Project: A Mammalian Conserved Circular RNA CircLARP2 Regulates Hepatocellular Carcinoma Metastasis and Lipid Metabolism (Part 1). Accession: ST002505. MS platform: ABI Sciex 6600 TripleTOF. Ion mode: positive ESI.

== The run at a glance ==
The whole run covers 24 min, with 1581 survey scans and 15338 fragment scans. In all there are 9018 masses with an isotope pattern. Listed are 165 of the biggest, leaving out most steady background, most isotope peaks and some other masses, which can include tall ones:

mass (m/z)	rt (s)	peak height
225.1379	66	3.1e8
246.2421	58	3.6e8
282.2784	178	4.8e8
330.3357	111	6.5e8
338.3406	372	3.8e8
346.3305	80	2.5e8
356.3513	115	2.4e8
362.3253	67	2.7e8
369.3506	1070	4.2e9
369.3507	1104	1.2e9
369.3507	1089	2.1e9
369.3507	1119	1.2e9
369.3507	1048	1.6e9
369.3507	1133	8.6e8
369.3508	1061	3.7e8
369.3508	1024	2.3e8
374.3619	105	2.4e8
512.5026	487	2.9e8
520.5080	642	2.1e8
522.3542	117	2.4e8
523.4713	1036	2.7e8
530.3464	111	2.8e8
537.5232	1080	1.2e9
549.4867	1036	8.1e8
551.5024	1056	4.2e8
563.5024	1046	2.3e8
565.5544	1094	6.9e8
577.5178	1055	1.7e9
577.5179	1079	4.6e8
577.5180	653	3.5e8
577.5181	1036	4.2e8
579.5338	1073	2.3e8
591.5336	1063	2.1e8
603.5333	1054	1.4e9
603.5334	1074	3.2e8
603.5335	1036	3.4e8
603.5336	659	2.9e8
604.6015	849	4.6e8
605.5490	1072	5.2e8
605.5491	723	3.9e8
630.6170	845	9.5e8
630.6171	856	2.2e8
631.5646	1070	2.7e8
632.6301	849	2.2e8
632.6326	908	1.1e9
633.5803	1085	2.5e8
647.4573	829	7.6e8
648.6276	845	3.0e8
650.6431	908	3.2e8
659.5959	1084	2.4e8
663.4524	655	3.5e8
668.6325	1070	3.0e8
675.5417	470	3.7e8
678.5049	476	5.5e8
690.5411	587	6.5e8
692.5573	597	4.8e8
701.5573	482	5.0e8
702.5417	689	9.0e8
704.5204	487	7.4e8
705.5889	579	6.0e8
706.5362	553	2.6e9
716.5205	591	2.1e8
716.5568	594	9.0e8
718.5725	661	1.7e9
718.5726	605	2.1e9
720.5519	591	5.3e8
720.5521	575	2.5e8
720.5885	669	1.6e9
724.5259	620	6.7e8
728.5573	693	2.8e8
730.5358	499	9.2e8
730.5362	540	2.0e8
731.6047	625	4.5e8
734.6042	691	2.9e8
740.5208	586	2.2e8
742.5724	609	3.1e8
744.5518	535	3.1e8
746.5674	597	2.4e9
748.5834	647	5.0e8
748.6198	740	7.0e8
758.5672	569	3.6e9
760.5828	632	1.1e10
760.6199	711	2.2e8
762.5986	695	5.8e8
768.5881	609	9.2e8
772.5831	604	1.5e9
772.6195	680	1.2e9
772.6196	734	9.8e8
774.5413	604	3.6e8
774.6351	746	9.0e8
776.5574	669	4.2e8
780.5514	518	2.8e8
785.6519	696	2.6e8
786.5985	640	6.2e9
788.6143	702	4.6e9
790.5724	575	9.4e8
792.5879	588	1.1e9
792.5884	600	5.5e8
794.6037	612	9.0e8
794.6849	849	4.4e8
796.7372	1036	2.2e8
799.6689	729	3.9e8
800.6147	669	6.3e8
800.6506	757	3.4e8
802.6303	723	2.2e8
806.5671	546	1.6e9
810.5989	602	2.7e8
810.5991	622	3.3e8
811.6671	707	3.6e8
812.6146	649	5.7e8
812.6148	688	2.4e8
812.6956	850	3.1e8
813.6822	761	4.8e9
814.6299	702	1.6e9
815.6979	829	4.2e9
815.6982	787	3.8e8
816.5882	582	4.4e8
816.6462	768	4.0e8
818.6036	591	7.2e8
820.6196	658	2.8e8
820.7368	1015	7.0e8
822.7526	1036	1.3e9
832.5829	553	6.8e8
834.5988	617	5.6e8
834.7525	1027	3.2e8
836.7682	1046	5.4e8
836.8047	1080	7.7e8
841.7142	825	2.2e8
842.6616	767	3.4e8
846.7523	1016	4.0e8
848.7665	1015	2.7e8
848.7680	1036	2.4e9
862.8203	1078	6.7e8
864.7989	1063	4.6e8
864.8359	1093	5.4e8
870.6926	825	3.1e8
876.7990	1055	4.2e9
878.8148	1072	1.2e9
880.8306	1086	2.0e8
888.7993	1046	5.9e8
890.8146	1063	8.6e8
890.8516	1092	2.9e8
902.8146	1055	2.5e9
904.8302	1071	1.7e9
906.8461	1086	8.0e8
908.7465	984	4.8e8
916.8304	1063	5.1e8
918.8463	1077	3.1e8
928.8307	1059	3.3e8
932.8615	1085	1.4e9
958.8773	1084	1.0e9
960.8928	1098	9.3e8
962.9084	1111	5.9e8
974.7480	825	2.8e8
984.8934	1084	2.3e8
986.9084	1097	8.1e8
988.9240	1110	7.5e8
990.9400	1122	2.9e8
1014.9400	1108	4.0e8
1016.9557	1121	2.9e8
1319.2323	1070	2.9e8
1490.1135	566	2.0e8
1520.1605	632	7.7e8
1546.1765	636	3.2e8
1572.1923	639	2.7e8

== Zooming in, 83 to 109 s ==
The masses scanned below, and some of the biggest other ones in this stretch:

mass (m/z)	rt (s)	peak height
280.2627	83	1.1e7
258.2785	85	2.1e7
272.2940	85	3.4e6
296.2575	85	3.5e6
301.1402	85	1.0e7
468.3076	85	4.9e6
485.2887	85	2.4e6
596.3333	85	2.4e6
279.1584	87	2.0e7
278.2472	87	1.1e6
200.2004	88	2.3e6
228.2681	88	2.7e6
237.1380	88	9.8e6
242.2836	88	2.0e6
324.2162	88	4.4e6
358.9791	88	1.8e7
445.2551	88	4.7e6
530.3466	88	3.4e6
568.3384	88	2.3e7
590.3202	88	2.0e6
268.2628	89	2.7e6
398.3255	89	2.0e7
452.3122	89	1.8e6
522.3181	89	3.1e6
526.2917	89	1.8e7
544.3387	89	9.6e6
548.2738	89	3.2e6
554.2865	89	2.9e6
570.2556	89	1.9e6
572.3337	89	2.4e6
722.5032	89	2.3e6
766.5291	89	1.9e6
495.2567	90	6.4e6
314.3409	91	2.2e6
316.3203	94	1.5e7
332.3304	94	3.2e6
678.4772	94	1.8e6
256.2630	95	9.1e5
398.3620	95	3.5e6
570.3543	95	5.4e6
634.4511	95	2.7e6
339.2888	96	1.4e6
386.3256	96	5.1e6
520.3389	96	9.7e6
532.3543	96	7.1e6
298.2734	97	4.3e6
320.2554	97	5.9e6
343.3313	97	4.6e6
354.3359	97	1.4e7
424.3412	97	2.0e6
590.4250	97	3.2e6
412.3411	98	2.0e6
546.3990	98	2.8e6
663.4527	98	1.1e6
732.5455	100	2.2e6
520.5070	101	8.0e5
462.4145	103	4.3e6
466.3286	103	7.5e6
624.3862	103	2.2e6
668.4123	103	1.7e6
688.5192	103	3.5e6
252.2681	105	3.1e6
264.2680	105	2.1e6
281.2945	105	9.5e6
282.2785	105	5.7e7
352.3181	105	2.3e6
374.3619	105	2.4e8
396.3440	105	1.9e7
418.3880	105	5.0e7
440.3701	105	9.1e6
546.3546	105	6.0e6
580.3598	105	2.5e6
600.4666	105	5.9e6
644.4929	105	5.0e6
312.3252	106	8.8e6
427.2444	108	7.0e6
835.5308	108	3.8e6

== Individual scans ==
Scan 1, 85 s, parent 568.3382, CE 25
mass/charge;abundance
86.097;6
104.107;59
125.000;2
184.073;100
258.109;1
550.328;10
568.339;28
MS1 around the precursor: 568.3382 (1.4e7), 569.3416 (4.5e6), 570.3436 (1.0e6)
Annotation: lysophosphatidylcholine; LPC 22:6; C30H50NO7P; [M+H]+.
Peak formulas, by exact mass: 86.097 C5H12N+; 104.107 C5H14NO+; 184.073 C5H15NO4P+; 550.328 C30H49NO6P+; 568.339 C30H51NO7P+ precursor

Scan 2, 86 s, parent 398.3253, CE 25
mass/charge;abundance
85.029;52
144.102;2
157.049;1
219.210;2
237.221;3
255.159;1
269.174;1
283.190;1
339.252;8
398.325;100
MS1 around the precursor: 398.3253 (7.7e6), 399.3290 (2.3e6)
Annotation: Ion C23H44NO4+, likely [M]+ of C23H44NO4; structure open. Likely class: Fatty Acyls.
Peak formulas, by exact mass: 85.029 C4H5O2+; 237.221 C16H29O+; 339.252 C20H35O4+; 398.325 C23H44NO4+ precursor

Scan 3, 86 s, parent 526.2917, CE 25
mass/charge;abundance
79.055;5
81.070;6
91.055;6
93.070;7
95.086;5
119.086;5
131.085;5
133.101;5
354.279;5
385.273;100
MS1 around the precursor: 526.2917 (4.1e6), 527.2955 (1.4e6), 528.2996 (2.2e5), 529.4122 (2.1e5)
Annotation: Level 3: LPE 22:6 | C27H44NO7P | [M+H]+.
Peak formulas, by exact mass: 79.055 C6H7+; 81.070 C6H9+; 91.055 C7H7+; 93.070 C7H9+; 95.086 C7H11+; 119.086 C9H11+; 131.085 C10H11+; 133.101 C10H13+; 354.279 C24H36NO+

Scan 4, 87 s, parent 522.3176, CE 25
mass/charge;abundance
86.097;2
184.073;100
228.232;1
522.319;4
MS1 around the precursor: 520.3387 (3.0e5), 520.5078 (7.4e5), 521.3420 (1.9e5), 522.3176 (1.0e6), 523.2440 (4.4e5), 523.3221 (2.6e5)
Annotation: Ion formula probably C25H49NO8P+. Likely class: Glycerophospholipids.
Peak formulas, by exact mass: 184.073 C5H15NO4P+; 522.319 C25H49NO8P+ precursor

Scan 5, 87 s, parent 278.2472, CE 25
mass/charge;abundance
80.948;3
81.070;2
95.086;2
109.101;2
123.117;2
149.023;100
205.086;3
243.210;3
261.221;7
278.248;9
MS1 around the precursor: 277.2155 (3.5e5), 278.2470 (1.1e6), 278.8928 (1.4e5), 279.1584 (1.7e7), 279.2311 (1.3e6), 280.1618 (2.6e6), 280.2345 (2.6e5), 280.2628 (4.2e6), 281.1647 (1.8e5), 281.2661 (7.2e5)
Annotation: Ion formula C18H32NO+; adduct and structure open. This scan alone may not settle the call. Some main peaks are unassigned, so the spectrum may be mixed.

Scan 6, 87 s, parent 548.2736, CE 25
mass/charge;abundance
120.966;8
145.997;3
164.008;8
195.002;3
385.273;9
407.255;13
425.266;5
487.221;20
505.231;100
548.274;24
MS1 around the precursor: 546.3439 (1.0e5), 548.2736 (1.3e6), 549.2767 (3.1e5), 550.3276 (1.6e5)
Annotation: Comes out with scan 3, and together they fit one molecule, C27H44NO7P, as [M+H]+ there and [M+Na]+ here. Tentatively the lipid LPE 22:6 (C27H44NO7P, [M+Na]+).
Peak formulas, by exact mass: 164.008 C2H8NNaO4P+; 487.221 C25H37NaO6P+; 505.231 C25H39NaO7P+; 548.274 C27H44NNaO7P+ precursor

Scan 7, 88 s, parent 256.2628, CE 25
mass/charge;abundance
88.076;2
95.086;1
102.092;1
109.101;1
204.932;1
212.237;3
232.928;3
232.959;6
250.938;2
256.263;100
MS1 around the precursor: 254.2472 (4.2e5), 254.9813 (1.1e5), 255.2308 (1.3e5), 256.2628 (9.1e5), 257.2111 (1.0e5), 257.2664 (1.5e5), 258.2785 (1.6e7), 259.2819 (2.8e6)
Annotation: Ion formula C16H34NO+; adduct and structure open. May be an in-source fragment.

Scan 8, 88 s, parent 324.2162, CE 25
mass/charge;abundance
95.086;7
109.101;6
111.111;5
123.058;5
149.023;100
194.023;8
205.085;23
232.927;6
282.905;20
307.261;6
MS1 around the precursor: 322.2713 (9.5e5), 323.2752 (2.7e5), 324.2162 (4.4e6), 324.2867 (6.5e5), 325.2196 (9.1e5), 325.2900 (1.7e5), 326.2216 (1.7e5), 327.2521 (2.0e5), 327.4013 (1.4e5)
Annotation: Ion C18H30NO4+, likely [M+NH4]+ of C18H26O4; structure open. Likely class: Benzene and substituted derivatives.
Structure candidates for C18H26O4 [M+NH4]+, most likely first: 1-O-butyl 2-O-hexyl benzene-1,2-dicarboxylate, CCCCCCOC(=O)c1ccccc1C(=O)OCCCC: 0.12; other: 0.88
Peak formulas, by exact mass: 95.086 C7H11+; 109.101 C8H13+; 149.023 C8H5O3+

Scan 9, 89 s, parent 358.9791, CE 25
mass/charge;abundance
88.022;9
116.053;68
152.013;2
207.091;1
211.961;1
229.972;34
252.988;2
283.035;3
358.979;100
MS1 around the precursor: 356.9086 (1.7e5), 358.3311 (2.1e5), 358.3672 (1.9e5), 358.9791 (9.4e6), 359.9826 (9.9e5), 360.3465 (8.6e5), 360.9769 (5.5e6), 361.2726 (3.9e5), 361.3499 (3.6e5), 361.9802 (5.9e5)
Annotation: Reads as aluminium adduct ion (AlC15H8O7S+).

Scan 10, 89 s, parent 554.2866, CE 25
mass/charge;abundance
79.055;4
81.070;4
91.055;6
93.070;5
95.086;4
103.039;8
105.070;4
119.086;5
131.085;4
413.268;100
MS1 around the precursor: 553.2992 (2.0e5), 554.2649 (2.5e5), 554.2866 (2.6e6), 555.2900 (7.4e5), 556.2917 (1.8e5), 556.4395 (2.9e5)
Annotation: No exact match. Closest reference: LPE 22:6 ([M+H]+ 526.2928), shifted by +27.9949 (+CO). 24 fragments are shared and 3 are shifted. Formula C28H44NO8P, [M+H]+. Treat the relationship as a lead only.
Peak formulas, by exact mass: 91.055 C7H7+; 93.070 C7H9+; 95.086 C7H11+; 105.070 C8H9+; 119.086 C9H11+; 131.085 C10H11+

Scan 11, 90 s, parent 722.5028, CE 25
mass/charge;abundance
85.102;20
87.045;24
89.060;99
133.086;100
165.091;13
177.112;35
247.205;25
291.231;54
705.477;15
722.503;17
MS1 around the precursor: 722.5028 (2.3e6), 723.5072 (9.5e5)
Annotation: Tentatively CCCCCCCCCc1ccc(OCCOCCOCCOCCOCCOCCOCCOCCOCCOCCOCCO)cc1 or a related isomer (C37H68O12, [M+NH4]+). Likely class: Phenol ethers.
Structure candidates for C37H68O12 [M+NH4]+, most likely first: CCCCCCCCCc1ccc(OCCOCCOCCOCCOCCOCCOCCOCCOCCOCCOCCO)cc1: 0.37; CCCCCCC(C)(C)c1ccc(OCCOCCOCCOCCOCCOCCOCCOCCOCCOCCOCCO)cc1: 0.11; CCC(C)CCC(CC)c1ccc(OCCOCCOCCOCCOCCOCCOCCOCCOCCOCCOCCO)cc1: 0.06; other: 0.46
Peak formulas, by exact mass: 85.102 C6H13+; 87.045 C4H7O2+; 89.060 C4H9O2+; 133.086 C6H13O3+; 165.091 C10H13O2+; 177.112 C8H17O4+; 247.205 C17H27O+; 291.231 C19H31O2+; 705.477 C37H69O12+; 722.503 C37H72NO12+ precursor

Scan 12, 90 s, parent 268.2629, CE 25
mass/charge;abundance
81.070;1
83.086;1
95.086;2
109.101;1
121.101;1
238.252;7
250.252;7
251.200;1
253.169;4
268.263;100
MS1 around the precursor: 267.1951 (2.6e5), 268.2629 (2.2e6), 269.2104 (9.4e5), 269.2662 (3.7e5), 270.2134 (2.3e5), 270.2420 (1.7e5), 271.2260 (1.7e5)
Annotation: Ion formula C17H34NO+; adduct and structure open.
Peak formulas, by exact mass: 81.070 C6H9+; 83.086 C6H11+; 95.086 C7H11+; 109.101 C8H13+; 121.101 C9H13+; 238.252 C16H32N+; 250.252 C17H32N+; 268.263 C17H34NO+ precursor

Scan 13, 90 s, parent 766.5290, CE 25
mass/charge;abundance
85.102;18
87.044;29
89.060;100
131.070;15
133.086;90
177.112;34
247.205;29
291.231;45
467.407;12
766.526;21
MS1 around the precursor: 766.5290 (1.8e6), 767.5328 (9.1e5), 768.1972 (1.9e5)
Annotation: Tentatively CCCCCCCCCc1ccc(OCCOCCOCCOCCOCCOCCOCCOCCOCCOCCOCCOCCO)cc1 or a related isomer (C39H72O13, [M+NH4]+).
Structure candidates for C39H72O13 [M+NH4]+, most likely first: CCCCCCCCCc1ccc(OCCOCCOCCOCCOCCOCCOCCOCCOCCOCCOCCOCCO)cc1: 0.33; CCCCCCC(C)(C)c1ccc(OCCOCCOCCOCCOCCOCCOCCOCCOCCOCCOCCOCCO)cc1: 0.04; other: 0.63
Peak formulas, by exact mass: 85.102 C6H13+; 87.044 C4H7O2+; 89.060 C4H9O2+; 131.070 C6H11O3+; 133.086 C6H13O3+; 177.112 C8H17O4+; 247.205 C17H27O+; 766.526 C39H76NO13+ precursor

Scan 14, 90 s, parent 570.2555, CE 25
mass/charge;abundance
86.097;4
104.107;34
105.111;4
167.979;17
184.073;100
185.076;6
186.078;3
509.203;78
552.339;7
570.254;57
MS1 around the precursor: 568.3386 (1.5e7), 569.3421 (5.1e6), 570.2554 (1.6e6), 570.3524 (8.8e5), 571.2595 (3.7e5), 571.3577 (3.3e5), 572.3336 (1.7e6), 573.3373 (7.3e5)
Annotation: Comes out with scan 3, and together they fit one molecule, C27H44NO7P, as [M+H]+ there and [M+2Na-H]+ here. Going by this scan only: Fragments with one fitting formula: 104.107 C5H14NO+. Often a marker: 104.107 (choline); isomers are possible. No formula scored well. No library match.

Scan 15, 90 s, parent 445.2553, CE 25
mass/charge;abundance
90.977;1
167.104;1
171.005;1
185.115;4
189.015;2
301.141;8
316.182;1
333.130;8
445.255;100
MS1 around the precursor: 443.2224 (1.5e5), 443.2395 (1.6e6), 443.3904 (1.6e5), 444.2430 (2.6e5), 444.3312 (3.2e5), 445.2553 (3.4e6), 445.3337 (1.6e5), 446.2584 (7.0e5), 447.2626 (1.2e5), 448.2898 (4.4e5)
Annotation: Ion C24H38NaO6+, likely [M+Na]+ of C24H38O6; structure open.
Peak formulas, by exact mass: 167.104 C8H16NaO2+; 185.115 C8H18NaO3+; 189.015 C8H6NaO4+; 301.141 C16H22NaO4+; 333.130 C16H22NaO6+; 445.255 C24H38NaO6+ precursor

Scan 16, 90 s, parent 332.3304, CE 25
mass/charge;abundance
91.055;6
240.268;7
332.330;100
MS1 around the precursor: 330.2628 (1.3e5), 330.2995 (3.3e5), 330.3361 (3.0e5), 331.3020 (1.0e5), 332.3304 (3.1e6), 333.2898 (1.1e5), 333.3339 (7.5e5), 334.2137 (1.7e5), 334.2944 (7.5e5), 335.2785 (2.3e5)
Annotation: Benzyl-dimethyl-tetradecylammonium, CCCCCCCCCCCCCC[N+](C)(C)Cc1ccccc1 or a close isomer (C23H42N, [M]+). Likely class: Benzene and substituted derivatives.
Peak formulas, by exact mass: 91.055 C7H7+; 240.268 C16H34N+; 332.330 C23H42N+ precursor

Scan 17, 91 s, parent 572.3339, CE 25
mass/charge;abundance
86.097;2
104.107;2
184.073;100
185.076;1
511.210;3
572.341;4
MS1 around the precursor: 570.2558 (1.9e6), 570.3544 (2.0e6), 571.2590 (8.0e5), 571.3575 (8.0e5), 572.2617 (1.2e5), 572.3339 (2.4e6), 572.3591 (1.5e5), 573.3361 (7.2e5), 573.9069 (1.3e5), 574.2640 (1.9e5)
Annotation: Ion formula probably C29H51NO8P+.
Peak formulas, by exact mass: 184.073 C5H15NO4P+; 572.341 C29H51NO8P+ precursor

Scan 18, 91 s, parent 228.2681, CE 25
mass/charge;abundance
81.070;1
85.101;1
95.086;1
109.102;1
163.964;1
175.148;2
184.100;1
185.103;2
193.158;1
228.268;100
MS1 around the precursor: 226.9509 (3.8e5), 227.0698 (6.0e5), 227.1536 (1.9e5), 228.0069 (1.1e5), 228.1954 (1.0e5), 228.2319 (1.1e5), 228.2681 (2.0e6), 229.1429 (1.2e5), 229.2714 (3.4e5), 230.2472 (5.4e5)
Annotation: Ion formula probably C15H34N+.

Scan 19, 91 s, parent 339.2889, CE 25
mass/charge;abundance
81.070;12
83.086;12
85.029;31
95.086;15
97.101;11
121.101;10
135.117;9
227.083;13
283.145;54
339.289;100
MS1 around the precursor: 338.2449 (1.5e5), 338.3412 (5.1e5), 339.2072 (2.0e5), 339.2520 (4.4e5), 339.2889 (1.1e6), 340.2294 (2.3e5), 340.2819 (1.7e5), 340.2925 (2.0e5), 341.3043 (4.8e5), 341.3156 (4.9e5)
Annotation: Ion formula C21H39O3+; adduct and structure open.
Peak formulas, by exact mass: 81.070 C6H9+; 83.086 C6H11+; 85.029 C4H5O2+; 95.086 C7H11+; 97.101 C7H13+; 121.101 C9H13+; 135.117 C10H15+; 339.289 C21H39O3+ precursor

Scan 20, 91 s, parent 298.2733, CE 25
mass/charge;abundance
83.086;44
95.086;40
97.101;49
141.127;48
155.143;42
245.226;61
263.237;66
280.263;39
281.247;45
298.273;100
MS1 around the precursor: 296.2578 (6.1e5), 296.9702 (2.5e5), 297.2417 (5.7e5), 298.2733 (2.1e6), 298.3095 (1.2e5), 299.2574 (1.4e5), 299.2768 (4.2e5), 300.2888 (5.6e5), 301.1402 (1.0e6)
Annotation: Ion formula C18H36NO2+; adduct and structure open.
Peak formulas, by exact mass: 83.086 C6H11+; 95.086 C7H11+; 97.101 C7H13+; 141.127 C9H17O+; 155.143 C10H19O+; 245.226 C18H29+; 263.237 C18H31O+; 280.263 C18H34NO+; 281.247 C18H33O2+; 298.273 C18H36NO2+ precursor

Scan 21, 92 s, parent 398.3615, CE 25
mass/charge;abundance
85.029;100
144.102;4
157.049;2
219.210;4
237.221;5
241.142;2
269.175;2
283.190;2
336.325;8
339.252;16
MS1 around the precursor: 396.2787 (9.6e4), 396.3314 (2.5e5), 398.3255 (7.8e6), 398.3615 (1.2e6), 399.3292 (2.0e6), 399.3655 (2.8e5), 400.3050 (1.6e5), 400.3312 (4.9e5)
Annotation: Ion formula probably C24H48NO3+. The spectrum may be mixed.
Peak formulas, by exact mass: 85.029 C4H5O2+; 144.102 C7H14NO2+; 237.221 C16H29O+

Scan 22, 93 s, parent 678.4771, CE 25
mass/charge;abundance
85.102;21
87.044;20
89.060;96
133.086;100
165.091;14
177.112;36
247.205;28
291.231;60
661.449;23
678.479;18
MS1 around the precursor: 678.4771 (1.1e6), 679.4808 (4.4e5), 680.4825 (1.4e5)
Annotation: Tentatively CCCCCCCCCc1ccc(OCCOCCOCCOCCOCCOCCOCCOCCOCCOCCO)cc1 or a related isomer (C35H64O11, [M+NH4]+). Likely class: Phenol ethers.
Structure candidates for C35H64O11 [M+NH4]+, most likely first: CCCCCCCCCc1ccc(OCCOCCOCCOCCOCCOCCOCCOCCOCCOCCO)cc1: 0.18; CCCCCCC(C)(C)c1ccc(OCCOCCOCCOCCOCCOCCOCCOCCOCCOCCO)cc1: 0.14; CC(C)CC(C)CC(C)c1ccc(OCCOCCOCCOCCOCCOCCOCCOCCOCCOCCO)cc1: 0.06; other: 0.62
Peak formulas, by exact mass: 85.102 C6H13+; 87.044 C4H7O2+; 89.060 C4H9O2+; 133.086 C6H13O3+; 165.091 C10H13O2+; 177.112 C8H17O4+; 247.205 C17H27O+; 678.479 C35H68NO11+ precursor

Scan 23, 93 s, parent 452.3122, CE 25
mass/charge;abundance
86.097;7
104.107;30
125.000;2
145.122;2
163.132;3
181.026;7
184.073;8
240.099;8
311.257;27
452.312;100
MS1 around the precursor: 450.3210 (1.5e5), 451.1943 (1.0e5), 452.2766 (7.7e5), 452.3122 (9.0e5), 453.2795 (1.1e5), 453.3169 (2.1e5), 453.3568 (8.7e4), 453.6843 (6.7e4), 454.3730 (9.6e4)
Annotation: Tentatively the lipid LPC O-14:1 (C22H46NO6P, [M+H]+).
Peak formulas, by exact mass: 86.097 C5H12N+; 104.107 C5H14NO+; 125.000 C2H6O4P+; 145.122 C8H17O2+; 163.132 C8H19O3+; 181.026 C5H10O5P+; 184.073 C5H15NO4P+; 240.099 C8H19NO5P+; 452.312 C22H47NO6P+ precursor

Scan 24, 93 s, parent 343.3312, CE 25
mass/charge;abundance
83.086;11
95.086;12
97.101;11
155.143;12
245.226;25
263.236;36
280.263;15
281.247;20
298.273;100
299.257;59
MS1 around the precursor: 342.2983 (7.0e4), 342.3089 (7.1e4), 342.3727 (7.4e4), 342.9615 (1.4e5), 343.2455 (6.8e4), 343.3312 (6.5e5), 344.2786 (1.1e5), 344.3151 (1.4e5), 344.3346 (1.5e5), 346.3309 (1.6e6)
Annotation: Neutral losses: C2H7N to 298.273. Fragments with one fitting formula: 155.143 C10H19O+, 97.101 C7H13+, 95.086 C7H11+, 83.086 C6H11+. No formula scored well. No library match.

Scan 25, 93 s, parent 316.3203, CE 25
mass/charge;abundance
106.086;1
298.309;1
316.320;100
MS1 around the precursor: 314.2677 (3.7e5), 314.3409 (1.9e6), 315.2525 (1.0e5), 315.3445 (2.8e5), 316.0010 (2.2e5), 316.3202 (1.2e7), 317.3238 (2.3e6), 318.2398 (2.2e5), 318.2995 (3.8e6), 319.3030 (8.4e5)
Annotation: Ion formula C19H42NO2+; adduct and structure open. This scan alone may not settle the call.

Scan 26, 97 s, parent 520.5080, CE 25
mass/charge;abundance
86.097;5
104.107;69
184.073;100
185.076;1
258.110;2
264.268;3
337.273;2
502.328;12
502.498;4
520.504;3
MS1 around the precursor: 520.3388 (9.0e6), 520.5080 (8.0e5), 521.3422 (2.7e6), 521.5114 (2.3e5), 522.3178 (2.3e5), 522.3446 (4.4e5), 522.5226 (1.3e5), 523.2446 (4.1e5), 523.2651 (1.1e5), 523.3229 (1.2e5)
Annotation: Fragments with one fitting formula: 104.107 C5H14NO+, 86.097 C5H12N+. Often a marker: 104.107 (choline); isomers are possible. No formula scored well. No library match. The spectrum may be mixed.

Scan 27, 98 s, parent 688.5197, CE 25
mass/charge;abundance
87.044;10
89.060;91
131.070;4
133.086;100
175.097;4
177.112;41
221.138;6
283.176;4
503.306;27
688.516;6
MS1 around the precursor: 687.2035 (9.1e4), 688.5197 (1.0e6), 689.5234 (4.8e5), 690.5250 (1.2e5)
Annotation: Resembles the [M+NH4]+ spectrum of Polidocanol (CCCCCCCCCCCCOCCOCCOCCOCCOCCOCCOCCOCCOCCO, m/z 600.4681); the precursor differs by +C4H8O2. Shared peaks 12, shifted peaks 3. So [M+NH4]+ of C34H70O12. The formula is firmer than the structure.
Peak formulas, by exact mass: 87.044 C4H7O2+; 89.060 C4H9O2+; 131.070 C6H11O3+; 133.086 C6H13O3+; 175.097 C8H15O4+; 177.112 C8H17O4+; 221.138 C10H21O5+; 283.176 C12H27O7+; 503.306 C22H47O12+; 688.516 C34H74NO12+ precursor

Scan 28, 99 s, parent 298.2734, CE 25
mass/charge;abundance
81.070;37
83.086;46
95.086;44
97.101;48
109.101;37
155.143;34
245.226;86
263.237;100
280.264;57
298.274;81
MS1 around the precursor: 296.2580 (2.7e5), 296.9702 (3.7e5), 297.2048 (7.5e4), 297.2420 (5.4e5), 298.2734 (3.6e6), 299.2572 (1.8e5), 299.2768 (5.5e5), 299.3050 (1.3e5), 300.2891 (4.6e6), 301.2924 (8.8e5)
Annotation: Ion formula C18H36NO2+; adduct and structure open. Likely class: Fatty Acyls.
Peak formulas, by exact mass: 81.070 C6H9+; 83.086 C6H11+; 95.086 C7H11+; 97.101 C7H13+; 109.101 C8H13+; 155.143 C10H19O+; 245.226 C18H29+; 263.237 C18H31O+; 280.264 C18H34NO+; 298.274 C18H36NO2+ precursor

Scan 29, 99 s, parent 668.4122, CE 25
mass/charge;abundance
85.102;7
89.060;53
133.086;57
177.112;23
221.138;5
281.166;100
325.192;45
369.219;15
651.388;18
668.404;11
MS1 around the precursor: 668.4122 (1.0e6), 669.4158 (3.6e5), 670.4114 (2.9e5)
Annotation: Neutral losses: NH3 to 651.388. Formula candidates: C32H63NO11P+ 0.88. Under C32H63NO11P+: peaks explained: 651.388 C32H60O11P+, 325.192 C18H30O3P+, 221.138 C10H21O5+, 177.112 C8H17O4+, 133.086 C6H13O3+, 89.060 C4H9O2+, 85.102 C6H13+. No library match.

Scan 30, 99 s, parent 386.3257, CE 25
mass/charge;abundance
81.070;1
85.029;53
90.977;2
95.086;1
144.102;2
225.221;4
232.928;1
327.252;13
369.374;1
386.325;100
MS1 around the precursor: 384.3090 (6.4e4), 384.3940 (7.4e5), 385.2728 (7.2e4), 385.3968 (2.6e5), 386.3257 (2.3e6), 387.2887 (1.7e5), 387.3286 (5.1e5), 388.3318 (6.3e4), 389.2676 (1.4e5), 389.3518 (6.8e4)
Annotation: Fragments are those of a acylcarnitine. Mass fits CAR 15:0, C22H43NO4, as [M+H]+.
Peak formulas, by exact mass: 85.029 C4H5O2+; 225.221 C15H29O+; 327.252 C19H35O4+; 386.325 C22H44NO4+ precursor

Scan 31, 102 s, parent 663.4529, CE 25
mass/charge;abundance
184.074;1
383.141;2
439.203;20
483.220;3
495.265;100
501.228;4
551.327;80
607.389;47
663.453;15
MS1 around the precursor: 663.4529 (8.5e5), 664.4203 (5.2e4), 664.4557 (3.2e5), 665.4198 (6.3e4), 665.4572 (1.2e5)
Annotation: Tris(2,4-di-tert-butylphenyl)phosphate, C42H63O4P, [M+H]+, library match (level 2). SMILES CC(C)(C)c1ccc(OP(=O)(Oc2ccc(C(C)(C)C)cc2C(C)(C)C)Oc2ccc(C(C)(C)C)cc2C(C)(C)C)c(C(C)(C)C)c1.
Peak formulas, by exact mass: 383.141 C22H24O4P+; 439.203 C26H32O4P+; 495.265 C30H40O4P+; 551.327 C34H48O4P+; 663.453 C42H64O4P+ precursor

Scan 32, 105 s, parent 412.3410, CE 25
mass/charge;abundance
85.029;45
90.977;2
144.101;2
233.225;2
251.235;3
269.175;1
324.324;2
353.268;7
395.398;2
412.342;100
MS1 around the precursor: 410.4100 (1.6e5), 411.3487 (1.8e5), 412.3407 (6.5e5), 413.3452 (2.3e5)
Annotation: Level 3: CAR 17:1 | C24H45NO4 | [M+H]+.
Peak formulas, by exact mass: 85.029 C4H5O2+; 144.101 C7H14NO2+; 353.268 C21H37O4+; 412.342 C24H46NO4+ precursor

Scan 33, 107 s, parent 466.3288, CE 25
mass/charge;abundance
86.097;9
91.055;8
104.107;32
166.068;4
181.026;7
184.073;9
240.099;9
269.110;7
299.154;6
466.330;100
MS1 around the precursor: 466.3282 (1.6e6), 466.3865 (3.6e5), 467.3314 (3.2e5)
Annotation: Ion C23H49NO6P+, likely [M+H]+ of C23H48NO6P; structure open. Likely class: Glycerophospholipids.
Peak formulas, by exact mass: 86.097 C5H12N+; 91.055 C7H7+; 104.107 C5H14NO+; 181.026 C5H10O5P+; 184.073 C5H15NO4P+; 240.099 C8H19NO5P+; 466.330 C23H49NO6P+ precursor

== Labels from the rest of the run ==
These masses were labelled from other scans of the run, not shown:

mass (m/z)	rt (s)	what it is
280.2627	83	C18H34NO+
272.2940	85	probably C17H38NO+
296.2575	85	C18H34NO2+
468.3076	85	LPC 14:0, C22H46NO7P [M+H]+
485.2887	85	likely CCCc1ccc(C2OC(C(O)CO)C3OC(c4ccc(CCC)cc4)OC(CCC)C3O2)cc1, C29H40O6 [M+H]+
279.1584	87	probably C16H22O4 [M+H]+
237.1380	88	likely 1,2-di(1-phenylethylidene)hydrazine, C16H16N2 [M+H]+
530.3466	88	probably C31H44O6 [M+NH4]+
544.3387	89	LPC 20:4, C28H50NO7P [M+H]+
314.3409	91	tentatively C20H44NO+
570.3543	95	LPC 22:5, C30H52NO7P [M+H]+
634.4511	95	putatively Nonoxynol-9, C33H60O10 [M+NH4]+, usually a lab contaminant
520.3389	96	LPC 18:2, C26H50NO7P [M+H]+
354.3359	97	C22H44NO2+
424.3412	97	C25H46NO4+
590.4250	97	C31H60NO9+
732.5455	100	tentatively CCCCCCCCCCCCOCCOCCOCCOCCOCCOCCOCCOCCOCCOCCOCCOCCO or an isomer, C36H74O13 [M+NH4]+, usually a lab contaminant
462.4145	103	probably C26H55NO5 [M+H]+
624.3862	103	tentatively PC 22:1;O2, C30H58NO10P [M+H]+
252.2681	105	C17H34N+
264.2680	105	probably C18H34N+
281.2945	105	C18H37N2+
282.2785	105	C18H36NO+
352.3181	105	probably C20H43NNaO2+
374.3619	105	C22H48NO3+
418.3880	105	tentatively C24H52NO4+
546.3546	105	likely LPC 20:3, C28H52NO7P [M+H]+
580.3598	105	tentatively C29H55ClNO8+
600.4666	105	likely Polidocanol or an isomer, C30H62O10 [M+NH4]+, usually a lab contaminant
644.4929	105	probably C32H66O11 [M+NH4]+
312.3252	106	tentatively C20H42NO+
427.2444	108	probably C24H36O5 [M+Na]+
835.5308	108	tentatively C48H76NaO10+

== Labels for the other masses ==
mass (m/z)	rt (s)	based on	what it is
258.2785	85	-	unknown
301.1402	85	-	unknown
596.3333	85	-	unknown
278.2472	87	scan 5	probably C18H32NO+ (the spectrum may be mixed)
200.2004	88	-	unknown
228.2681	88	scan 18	tentatively C15H34N+
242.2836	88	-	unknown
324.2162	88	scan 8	probably C18H26O4 [M+NH4]+
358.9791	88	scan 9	probably an aluminium adduct ion
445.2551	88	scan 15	probably C24H38O6 [M+Na]+
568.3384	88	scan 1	LPC 22:6, C30H50NO7P [M+H]+
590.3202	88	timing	probably [M+Na]+ of the molecule that gives 568.3384 (LPC 22:6)
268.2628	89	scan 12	C17H34NO+
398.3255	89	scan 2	probably C23H44NO4 [M]+
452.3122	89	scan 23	tentatively LPC O-14:1, C22H46NO6P [M+H]+
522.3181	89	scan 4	tentatively C25H49NO8P+
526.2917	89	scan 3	LPE 22:6, C27H44NO7P [M+H]+
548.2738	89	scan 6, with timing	probably [M+Na]+ of the molecule that gives 526.2917 (LPE 22:6)
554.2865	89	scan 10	probably C28H44NO8P [M+H]+
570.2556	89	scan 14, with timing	probably [M+2Na-H]+ of the molecule that gives 526.2917 (LPE 22:6)
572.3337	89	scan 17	tentatively C29H51NO8P+
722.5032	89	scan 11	tentatively CCCCCCCCCc1ccc(OCCOCCOCCOCCOCCOCCOCCOCCOCCOCCOCCO)cc1 or an isomer, C37H68O12 [M+NH4]+, usually a lab contaminant
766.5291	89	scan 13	tentatively CCCCCCCCCc1ccc(OCCOCCOCCOCCOCCOCCOCCOCCOCCOCCOCCOCCO)cc1 or an isomer, C39H72O13 [M+NH4]+, usually a lab contaminant
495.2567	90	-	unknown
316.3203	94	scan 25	probably C19H42NO2+
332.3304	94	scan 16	Benzyl-dimethyl-tetradecylammonium or an isomer, C23H42N [M]+, usually a lab contaminant
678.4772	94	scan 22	tentatively CCCCCCCCCc1ccc(OCCOCCOCCOCCOCCOCCOCCOCCOCCOCCO)cc1 or an isomer, C35H64O11 [M+NH4]+, usually a lab contaminant
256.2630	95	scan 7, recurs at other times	probably C16H34NO+ (perhaps background, or a peak's tail)
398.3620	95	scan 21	tentatively C24H48NO3+ (the spectrum may be mixed)
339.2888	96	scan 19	C21H39O3+
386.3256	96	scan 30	CAR 15:0, C22H43NO4 [M+H]+
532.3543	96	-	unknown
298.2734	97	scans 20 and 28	C18H36NO2+
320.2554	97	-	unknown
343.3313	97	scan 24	unknown
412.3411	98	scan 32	CAR 17:1, C24H45NO4 [M+H]+
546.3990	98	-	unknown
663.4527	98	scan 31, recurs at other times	putatively Tris(2,4-di-tert-butylphenyl)phosphate, C42H63O4P [M+H]+, usually a lab contaminant (perhaps background, or a peak's tail)
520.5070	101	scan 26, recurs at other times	unknown (perhaps background, or a peak's tail)
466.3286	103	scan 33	probably C23H48NO6P [M+H]+
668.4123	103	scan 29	unknown
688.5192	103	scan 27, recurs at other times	probably C34H70O12 [M+NH4]+ (perhaps background, or a peak's tail)
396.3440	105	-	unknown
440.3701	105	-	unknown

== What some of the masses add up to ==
- At 88 s, 2 masses probably come from one molecule, LPC 22:6 (C30H50NO7P): 568.3384 [M+H]+ and 590.3202 [M+Na]+.
- At 89 s, 3 masses probably come from one molecule, LPE 22:6 (C27H44NO7P): 526.2917 [M+H]+, 548.2738 [M+Na]+ and 570.2556 [M+2Na-H]+.